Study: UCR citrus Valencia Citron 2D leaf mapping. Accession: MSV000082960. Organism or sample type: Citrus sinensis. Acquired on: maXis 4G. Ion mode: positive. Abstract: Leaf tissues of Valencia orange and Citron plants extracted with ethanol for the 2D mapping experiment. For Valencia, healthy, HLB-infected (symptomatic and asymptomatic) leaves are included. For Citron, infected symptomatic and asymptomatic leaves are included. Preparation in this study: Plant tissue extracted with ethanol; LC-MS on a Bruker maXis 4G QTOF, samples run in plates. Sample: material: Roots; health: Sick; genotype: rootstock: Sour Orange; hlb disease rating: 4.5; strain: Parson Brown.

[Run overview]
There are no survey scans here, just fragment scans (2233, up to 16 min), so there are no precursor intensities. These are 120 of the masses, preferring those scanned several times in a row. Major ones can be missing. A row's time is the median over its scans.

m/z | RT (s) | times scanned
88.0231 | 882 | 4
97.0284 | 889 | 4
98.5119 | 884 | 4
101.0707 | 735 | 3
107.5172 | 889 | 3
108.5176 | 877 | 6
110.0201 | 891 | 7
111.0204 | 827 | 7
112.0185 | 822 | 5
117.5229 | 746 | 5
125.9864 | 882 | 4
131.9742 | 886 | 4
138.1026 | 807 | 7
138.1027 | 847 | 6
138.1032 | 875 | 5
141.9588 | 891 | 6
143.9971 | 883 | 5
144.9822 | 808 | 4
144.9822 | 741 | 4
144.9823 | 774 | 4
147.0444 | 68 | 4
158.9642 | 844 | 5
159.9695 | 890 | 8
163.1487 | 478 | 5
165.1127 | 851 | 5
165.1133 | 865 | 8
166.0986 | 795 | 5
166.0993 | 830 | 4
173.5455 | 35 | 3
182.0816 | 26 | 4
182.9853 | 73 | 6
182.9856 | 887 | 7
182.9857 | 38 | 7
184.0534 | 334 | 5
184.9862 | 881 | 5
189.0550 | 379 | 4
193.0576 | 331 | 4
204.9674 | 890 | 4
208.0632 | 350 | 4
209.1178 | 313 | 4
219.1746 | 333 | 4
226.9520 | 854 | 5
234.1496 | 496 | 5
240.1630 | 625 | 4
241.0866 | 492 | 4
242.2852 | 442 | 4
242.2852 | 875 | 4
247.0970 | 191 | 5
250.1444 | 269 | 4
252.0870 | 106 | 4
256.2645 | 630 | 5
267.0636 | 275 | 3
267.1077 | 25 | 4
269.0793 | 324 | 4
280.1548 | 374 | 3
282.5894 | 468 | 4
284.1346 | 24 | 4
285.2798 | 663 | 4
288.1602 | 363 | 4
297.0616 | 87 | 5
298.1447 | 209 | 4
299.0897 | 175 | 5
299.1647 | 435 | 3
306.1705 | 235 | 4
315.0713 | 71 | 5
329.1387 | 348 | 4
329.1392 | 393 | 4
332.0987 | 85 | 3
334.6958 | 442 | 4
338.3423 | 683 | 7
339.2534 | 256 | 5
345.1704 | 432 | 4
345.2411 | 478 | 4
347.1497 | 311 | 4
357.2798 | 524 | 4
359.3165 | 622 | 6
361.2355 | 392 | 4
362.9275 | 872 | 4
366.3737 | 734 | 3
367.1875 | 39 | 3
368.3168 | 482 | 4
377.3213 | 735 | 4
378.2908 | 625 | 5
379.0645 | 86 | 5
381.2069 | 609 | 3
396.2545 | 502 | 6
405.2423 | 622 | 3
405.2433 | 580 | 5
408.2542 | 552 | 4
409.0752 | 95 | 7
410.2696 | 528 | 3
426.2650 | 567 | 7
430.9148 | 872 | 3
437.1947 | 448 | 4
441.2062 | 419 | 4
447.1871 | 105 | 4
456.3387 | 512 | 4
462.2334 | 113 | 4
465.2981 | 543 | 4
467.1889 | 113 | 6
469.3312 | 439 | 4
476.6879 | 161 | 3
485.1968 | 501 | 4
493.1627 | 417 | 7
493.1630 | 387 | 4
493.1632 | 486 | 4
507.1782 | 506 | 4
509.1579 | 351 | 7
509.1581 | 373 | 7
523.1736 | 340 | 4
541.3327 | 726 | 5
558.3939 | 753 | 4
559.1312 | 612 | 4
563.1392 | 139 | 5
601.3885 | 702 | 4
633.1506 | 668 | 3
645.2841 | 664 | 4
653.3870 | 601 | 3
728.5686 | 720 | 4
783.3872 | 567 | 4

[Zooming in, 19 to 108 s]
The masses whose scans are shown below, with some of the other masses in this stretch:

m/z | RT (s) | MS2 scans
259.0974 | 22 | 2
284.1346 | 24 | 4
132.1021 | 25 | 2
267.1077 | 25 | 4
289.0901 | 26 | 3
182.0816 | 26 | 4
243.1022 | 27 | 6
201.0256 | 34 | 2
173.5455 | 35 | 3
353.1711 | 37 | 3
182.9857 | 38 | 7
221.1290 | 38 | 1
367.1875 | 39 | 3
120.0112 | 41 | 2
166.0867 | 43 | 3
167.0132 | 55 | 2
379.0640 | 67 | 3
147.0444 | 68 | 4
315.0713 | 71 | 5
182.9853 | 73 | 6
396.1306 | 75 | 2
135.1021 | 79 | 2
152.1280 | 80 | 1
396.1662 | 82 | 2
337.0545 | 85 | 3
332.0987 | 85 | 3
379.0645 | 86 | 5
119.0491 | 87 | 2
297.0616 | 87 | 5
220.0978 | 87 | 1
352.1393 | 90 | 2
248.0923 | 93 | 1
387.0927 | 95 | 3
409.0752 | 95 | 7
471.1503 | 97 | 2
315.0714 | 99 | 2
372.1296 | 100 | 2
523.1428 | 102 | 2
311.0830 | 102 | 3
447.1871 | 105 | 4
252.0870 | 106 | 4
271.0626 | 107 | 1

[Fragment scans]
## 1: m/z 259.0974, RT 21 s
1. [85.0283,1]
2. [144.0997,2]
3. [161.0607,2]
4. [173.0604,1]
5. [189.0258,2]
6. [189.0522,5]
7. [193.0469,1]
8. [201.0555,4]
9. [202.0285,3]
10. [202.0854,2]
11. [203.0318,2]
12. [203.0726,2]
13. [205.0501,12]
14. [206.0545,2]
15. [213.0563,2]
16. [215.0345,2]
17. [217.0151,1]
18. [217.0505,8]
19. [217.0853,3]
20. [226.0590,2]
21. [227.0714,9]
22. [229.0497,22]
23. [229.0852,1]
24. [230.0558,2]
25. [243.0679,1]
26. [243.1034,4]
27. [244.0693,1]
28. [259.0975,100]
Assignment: The ion is C15H15O4+. Confidence 1.00.
Fragment ions:
  85.0283 C4H5O2+ (loss of C11H10O2)
  161.0607 C10H9O2+ (loss of C5H6O2)
  173.0604 C11H9O2+ (loss of C4H6O2)
  201.0555 C12H9O3+ (loss of C3H6O)
  203.0726 C12H11O3+ (loss of C3H4O)
  205.0501 C11H9O4+ (loss of C4H6)
  213.0563 C13H9O3+ (loss of C2H6O)
  215.0345 C12H7O4+ (loss of C3H8)
  217.0505 C12H9O4+ (loss of C3H6)
  217.0853 C13H13O3+ (loss of C2H2O)
  227.0714 C14H11O3+ (loss of CH4O)
  229.0497 C13H9O4+ (loss of C2H6)
  229.0852 C14H13O3+ (loss of CH2O)
  243.0679 C14H11O4+ (loss of CH4)
  259.0975 precursor

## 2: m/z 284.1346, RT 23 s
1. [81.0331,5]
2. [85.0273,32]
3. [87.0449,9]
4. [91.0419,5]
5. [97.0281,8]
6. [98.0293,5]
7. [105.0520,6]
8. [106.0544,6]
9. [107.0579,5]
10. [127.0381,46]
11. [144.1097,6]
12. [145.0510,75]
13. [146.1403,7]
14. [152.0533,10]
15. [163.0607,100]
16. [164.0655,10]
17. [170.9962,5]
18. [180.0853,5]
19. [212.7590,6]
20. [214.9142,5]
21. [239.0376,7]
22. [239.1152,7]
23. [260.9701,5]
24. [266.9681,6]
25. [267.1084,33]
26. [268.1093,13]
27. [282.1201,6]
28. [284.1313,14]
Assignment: Likely formula C10H18O8 ([M+NH4]+, ion C10H22NO8+). Confidence 0.95.
Fragment ions:
  81.0331 C5H5O+
  85.0273 C4H5O2+
  87.0449 C4H7O2+ (loss of C6H15NO6)
  97.0281 C5H5O2+
  127.0381 C6H7O3+
  145.0510 C6H9O4+
  163.0607 C6H11O5+ (loss of C4H11NO3)
  239.1152 C9H19O7+ (loss of CH3NO)
  267.1084 C10H19O8+ (loss of NH3)

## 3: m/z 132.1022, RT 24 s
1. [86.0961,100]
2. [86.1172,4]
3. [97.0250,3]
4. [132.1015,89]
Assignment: Likely formula C6H13NO2 ([M+H]+, ion C6H14NO2+). Confidence 0.96.
Fragment ions:
  86.0961 C5H12N+ (loss of CH2O2)
  132.1015 precursor
Structure candidates for C6H13NO2 [M+H]+, most likely first:
  0.34 Leucine, CC(C)CC(N)C(=O)O
  0.66 not listed

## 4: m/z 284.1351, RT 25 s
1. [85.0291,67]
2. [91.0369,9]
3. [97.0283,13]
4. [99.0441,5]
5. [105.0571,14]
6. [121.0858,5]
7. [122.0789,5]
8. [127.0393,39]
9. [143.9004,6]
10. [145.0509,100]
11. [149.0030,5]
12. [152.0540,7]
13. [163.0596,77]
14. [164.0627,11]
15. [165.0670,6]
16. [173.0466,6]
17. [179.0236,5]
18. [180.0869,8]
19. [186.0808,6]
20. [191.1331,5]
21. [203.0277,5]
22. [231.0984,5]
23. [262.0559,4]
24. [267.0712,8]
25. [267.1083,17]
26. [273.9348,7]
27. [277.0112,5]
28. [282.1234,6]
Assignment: Likely formula C10H18O8 ([M+NH4]+, ion C10H22NO8+). Confidence 0.95.
Fragment ions:
  85.0291 C4H5O2+
  97.0283 C5H5O2+
  99.0441 C5H7O2+
  121.0858 C5H13O3+ (loss of C5H9NO5)
  127.0393 C6H7O3+
  145.0509 C6H9O4+
  163.0596 C6H11O5+ (loss of C4H11NO3)
  173.0466 C7H9O5+
  180.0869 C6H14NO5+ (loss of C4H8O3)
  267.1083 C10H19O8+ (loss of NH3)

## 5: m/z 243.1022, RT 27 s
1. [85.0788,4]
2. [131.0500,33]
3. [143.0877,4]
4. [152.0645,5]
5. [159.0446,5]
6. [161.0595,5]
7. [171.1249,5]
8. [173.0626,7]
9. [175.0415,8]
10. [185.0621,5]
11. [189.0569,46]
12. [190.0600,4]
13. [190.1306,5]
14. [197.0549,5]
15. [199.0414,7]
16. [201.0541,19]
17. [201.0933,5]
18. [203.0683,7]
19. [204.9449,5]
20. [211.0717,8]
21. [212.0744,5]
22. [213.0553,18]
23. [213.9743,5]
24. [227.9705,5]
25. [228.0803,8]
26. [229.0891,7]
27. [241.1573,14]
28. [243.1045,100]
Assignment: The ion is C15H15O3+. Confidence 0.99.
Fragment ions:
  131.0500 C9H7O+ (loss of C6H8O2)
  159.0446 C10H7O2+ (loss of C5H8O)
  161.0595 C10H9O2+ (loss of C5H6O)
  189.0569 C11H9O3+ (loss of C4H6)
  199.0414 C12H7O3+ (loss of C3H8)
  201.0541 C12H9O3+ (loss of C3H6)
  201.0933 C13H13O2+ (loss of C2H2O)
  213.0553 C13H9O3+ (loss of C2H6)
  243.1045 precursor

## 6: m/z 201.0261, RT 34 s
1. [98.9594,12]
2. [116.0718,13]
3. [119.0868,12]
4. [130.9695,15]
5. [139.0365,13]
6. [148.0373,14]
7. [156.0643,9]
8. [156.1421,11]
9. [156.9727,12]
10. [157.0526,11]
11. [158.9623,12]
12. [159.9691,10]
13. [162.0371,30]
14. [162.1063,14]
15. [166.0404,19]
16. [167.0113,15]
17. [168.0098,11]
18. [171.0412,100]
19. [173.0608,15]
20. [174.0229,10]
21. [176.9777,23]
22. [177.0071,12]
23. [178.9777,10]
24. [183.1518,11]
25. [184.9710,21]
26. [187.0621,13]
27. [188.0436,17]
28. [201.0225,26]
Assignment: Unassigned.

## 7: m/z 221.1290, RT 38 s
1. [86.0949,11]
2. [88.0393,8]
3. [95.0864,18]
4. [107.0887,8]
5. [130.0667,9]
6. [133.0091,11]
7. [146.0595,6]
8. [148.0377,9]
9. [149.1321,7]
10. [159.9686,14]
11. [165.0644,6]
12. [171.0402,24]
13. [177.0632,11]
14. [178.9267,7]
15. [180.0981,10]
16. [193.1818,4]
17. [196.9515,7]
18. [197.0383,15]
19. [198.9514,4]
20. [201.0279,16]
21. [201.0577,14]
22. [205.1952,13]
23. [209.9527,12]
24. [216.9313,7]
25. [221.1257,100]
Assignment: Precursor loses C3H9NO2 to 130.0667. Low-mass fragments fit 95.0864 C7H11+, 88.0393 C3H6NO2+.

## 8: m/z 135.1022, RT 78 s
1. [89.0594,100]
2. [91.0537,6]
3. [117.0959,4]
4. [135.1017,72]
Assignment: The ion is C6H15O3+. Confidence 0.91.
Fragment ions:
  89.0594 C4H9O2+ (loss of C2H6O)
  135.1017 precursor
Structure candidates for C6H14O3 [M+H]+, most likely first:
  0.47 2-(2-Ethoxyethoxy)ethanol, CCOCCOCCO
  0.53 not listed

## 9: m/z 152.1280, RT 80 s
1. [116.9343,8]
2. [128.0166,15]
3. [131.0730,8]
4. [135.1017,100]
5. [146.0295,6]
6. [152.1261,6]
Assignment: Tentative composition C6H18NO3+. Confidence 0.83.
Fragment ions:
  135.1017 C6H15O3+ (loss of NH3)

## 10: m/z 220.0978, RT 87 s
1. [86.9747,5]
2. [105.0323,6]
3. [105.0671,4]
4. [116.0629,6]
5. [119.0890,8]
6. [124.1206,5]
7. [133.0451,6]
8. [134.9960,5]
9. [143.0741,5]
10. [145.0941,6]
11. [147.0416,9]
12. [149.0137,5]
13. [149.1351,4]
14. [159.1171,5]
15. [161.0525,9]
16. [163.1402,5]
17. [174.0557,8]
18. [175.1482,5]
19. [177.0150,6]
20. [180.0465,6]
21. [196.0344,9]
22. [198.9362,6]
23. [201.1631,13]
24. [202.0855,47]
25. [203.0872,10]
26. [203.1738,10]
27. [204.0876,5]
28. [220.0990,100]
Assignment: Tentative composition C12H14NO3+.

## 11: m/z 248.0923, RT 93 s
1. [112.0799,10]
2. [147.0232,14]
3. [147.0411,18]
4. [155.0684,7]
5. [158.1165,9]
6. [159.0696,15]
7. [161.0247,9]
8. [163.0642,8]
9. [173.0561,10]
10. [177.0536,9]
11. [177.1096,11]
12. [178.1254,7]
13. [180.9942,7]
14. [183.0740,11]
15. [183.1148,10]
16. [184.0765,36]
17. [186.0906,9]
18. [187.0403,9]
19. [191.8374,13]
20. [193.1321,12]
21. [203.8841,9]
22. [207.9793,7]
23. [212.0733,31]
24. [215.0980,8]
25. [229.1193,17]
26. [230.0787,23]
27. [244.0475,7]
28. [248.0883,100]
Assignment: Precursor loses 2 H2O to 212.0733, CH2O2 + H2O to 184.0765.

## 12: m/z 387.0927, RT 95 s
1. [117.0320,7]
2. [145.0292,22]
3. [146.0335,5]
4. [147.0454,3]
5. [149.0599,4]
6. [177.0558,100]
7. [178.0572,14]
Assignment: Likely formula C16H18O11 ([M+H]+, ion C16H19O11+). Confidence 0.96.
Fragment ions:
  145.0292 C9H5O2+
  149.0599 C9H9O2+
  177.0558 C10H9O3+

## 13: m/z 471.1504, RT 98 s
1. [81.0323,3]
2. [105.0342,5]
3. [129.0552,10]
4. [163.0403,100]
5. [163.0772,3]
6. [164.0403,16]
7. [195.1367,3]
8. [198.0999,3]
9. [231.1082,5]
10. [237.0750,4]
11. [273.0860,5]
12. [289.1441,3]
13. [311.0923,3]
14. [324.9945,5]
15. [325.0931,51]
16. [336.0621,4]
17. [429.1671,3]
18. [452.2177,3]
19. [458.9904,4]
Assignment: Likely formula C21H26O12 ([M+H]+, ion C21H27O12+). Confidence 0.92.
Fragment ions:
  105.0342 C7H5O+
  129.0552 C6H9O3+
  163.0403 C9H7O3+
  325.0931 C15H17O8+ (loss of C6H10O4)
Structure candidates for C21H26O12 [M+H]+, most likely first:
  0.43 CC1OC(OCC2OC(Oc3ccc4ccc(=O)oc4c3)C(O)C(O)C2O)C(O)C(O)C1O
  0.06 CC1OC(OC2C(Oc3ccc4ccc(=O)oc4c3)OC(CO)C(O)C2O)C(O)C(O)C1O
  0.51 not listed

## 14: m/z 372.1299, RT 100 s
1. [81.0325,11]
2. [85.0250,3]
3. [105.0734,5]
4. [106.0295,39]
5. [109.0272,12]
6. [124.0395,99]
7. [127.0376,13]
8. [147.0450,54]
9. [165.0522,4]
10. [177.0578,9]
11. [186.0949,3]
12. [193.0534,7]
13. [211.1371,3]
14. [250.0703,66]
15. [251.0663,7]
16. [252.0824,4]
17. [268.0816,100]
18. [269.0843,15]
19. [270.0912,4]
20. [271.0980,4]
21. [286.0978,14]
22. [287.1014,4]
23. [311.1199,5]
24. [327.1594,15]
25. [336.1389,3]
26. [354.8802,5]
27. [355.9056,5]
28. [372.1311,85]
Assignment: Likely formula C16H21NO9 ([M+H]+, ion C16H22NO9+). Confidence 0.95.
Fragment ions:
  81.0325 C5H5O+
  106.0295 C6H4NO+
  124.0395 C6H6NO2+
  147.0450 C9H7O2+
  250.0703 C12H12NO5+ (loss of C4H10O4)
  268.0816 C12H14NO6+ (loss of C4H8O3)
  372.1311 precursor
Structure candidates for C16H21NO9 [M+H]+, most likely first:
  0.13 CC(C)(OC1OC(COC(=O)c2cccnc2)C(O)C(O)C1O)C(=O)O (in silico)
  0.87 not listed

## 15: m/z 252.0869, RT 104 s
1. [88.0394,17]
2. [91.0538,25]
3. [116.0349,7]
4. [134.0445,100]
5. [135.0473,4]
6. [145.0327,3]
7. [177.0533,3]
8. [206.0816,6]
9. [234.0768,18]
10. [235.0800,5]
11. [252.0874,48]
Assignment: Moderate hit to Phenylacetylaspartic acid, O=C(O)CC(NC(=O)Cc1ccccc1)C(=O)O; C12H13NO5 as [M+H]+. The formula is firmer than the structure.
Fragment ions:
  88.0394 C3H6NO2+ (loss of C9H8O3)
  91.0538 C7H7+ (loss of C5H7NO5)
  116.0349 C4H6NO3+ (loss of C8H8O2)
  134.0445 C4H8NO4+ (loss of C8H6O)
  206.0816 C11H12NO3+ (loss of CH2O2)
  234.0768 C12H12NO4+ (loss of H2O)
  252.0874 precursor

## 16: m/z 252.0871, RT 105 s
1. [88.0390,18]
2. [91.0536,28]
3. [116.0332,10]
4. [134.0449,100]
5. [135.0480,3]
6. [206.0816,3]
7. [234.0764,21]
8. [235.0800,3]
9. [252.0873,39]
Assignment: Neutral formula C12H13NO5 ([M+H]+); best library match Phenylacetylaspartic acid, SMILES C(=O)(Cc1ccccc1)NC(CC(=O)O)C(=O)O.
Fragment ions:
  88.0390 C3H6NO2+ (loss of C9H8O3)
  91.0536 C7H7+ benzyl/tropylium
  116.0332 C4H6NO3+ (loss of C8H8O2)
  134.0449 C4H8NO4+ (*NC(CC(=O)O)C(=O)O)
  206.0816 C11H12NO3+ (loss of CH2O2)
  234.0764 C12H12NO4+ (loss of H2O)
  252.0873 precursor

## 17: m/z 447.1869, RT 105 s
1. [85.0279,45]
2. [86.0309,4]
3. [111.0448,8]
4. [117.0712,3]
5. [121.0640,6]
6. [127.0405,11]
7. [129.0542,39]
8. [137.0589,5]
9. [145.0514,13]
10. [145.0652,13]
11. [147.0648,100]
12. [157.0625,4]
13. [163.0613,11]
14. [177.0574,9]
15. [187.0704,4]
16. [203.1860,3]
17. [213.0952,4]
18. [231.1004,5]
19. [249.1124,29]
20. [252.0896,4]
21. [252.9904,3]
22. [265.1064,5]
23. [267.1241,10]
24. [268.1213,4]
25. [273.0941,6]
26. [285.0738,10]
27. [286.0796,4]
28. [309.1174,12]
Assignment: Likely formula C20H30O11 ([M+H]+, ion C20H31O11+). Confidence 0.98.
Fragment ions:
  85.0279 C4H5O2+
  111.0448 C6H7O2+
  121.0640 C8H9O+
  127.0405 C6H7O3+
  129.0542 C6H9O3+
  137.0589 C8H9O2+
  145.0514 C6H9O4+
  145.0652 C10H9O+
  147.0648 C6H11O4+
  163.0613 C6H11O5+
  231.1004 C14H15O3+
  249.1124 C14H17O4+ (loss of C6H14O7)
  265.1064 C14H17O5+ (loss of C6H14O6)
  267.1241 C14H19O5+ (loss of C6H12O6)
  309.1174 C12H21O9+ (loss of C8H10O2)

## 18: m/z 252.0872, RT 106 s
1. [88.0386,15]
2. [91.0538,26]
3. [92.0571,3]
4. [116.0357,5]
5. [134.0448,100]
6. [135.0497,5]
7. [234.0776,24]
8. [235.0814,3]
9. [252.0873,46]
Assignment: [M+H]+ of Phenylacetylaspartic acid (C12H13NO5); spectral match. O=C(O)CC(NC(=O)Cc1ccccc1)C(=O)O A positional isomer or stereoisomer could give the same spectrum. Compound class: Organic acids and derivatives > Carboxylic acids and derivatives.
Fragment ions:
  88.0386 C3H6NO2+ (loss of C9H8O3)
  91.0538 C7H7+ benzyl/tropylium
  116.0357 C4H6NO3+ (loss of C8H8O2)
  134.0448 C4H8NO4+ (*NC(CC(=O)O)C(=O)O)
  234.0776 C12H12NO4+ (loss of H2O)
  252.0873 precursor

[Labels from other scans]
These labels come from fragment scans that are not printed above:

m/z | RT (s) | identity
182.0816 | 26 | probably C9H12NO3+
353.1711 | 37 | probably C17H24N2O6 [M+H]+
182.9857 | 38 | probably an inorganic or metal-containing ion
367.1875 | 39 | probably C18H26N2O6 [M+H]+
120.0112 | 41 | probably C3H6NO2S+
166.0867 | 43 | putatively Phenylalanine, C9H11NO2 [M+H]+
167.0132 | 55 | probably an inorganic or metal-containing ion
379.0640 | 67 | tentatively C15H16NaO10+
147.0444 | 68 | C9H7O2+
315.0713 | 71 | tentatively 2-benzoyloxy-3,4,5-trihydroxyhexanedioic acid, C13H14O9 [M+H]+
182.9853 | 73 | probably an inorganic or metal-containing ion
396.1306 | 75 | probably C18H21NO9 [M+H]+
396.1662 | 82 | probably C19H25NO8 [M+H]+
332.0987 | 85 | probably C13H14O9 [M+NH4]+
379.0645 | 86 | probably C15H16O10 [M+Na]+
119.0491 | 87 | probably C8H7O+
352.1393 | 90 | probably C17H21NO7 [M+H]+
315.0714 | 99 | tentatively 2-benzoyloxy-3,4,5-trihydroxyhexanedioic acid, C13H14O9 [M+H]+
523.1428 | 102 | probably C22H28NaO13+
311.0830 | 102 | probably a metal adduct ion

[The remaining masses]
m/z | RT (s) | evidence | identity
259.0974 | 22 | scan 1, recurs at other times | C15H15O4+ (perhaps background, or a peak's tail)
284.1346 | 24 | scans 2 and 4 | probably C10H18O8 [M+NH4]+
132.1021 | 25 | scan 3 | probably C6H13NO2 [M+H]+
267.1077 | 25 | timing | probably [M+H]+ of the molecule that gives 284.1346 (C10H18O8)
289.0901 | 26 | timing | probably [M+Na]+ of the molecule that gives 284.1346 (C10H18O8)
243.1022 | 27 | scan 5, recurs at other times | C15H15O3+ (perhaps background, or a peak's tail)
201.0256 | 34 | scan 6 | unlabelled
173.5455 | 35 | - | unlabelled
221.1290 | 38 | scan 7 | unlabelled
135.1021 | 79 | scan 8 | C6H15O3+
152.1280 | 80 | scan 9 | tentatively C6H18NO3+
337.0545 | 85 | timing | probably [M+Na]+ of the molecule that gives 332.0987 (C13H14O9)
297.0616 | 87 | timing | probably [M+H-H2O]+ of the molecule that gives 332.0987 (C13H14O9)
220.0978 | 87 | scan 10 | tentatively C12H14NO3+
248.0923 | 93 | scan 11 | unlabelled
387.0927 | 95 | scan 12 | probably C16H18O11 [M+H]+
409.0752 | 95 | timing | probably [M+Na]+ of the molecule that gives 387.0927 (C16H18O11)
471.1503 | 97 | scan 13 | probably C21H26O12 [M+H]+
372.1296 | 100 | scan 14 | probably C16H21NO9 [M+H]+
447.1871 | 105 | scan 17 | probably C20H30O11 [M+H]+
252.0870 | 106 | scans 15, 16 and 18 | putatively Phenylacetylaspartic acid, C12H13NO5 [M+H]+
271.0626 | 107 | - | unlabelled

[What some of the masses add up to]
- At 24 s, 3 masses probably come from one molecule, C10H18O8: 284.1346 [M+NH4]+, 267.1077 [M+H]+ and 289.0901 [M+Na]+.
- At 85 s, 3 masses probably come from one molecule, C13H14O9: 332.0987 [M+NH4]+, 337.0545 [M+Na]+ and 297.0616 [M+H-H2O]+.
- At 95 s, 2 masses probably come from one molecule, C16H18O11: 387.0927 [M+H]+ and 409.0752 [M+Na]+.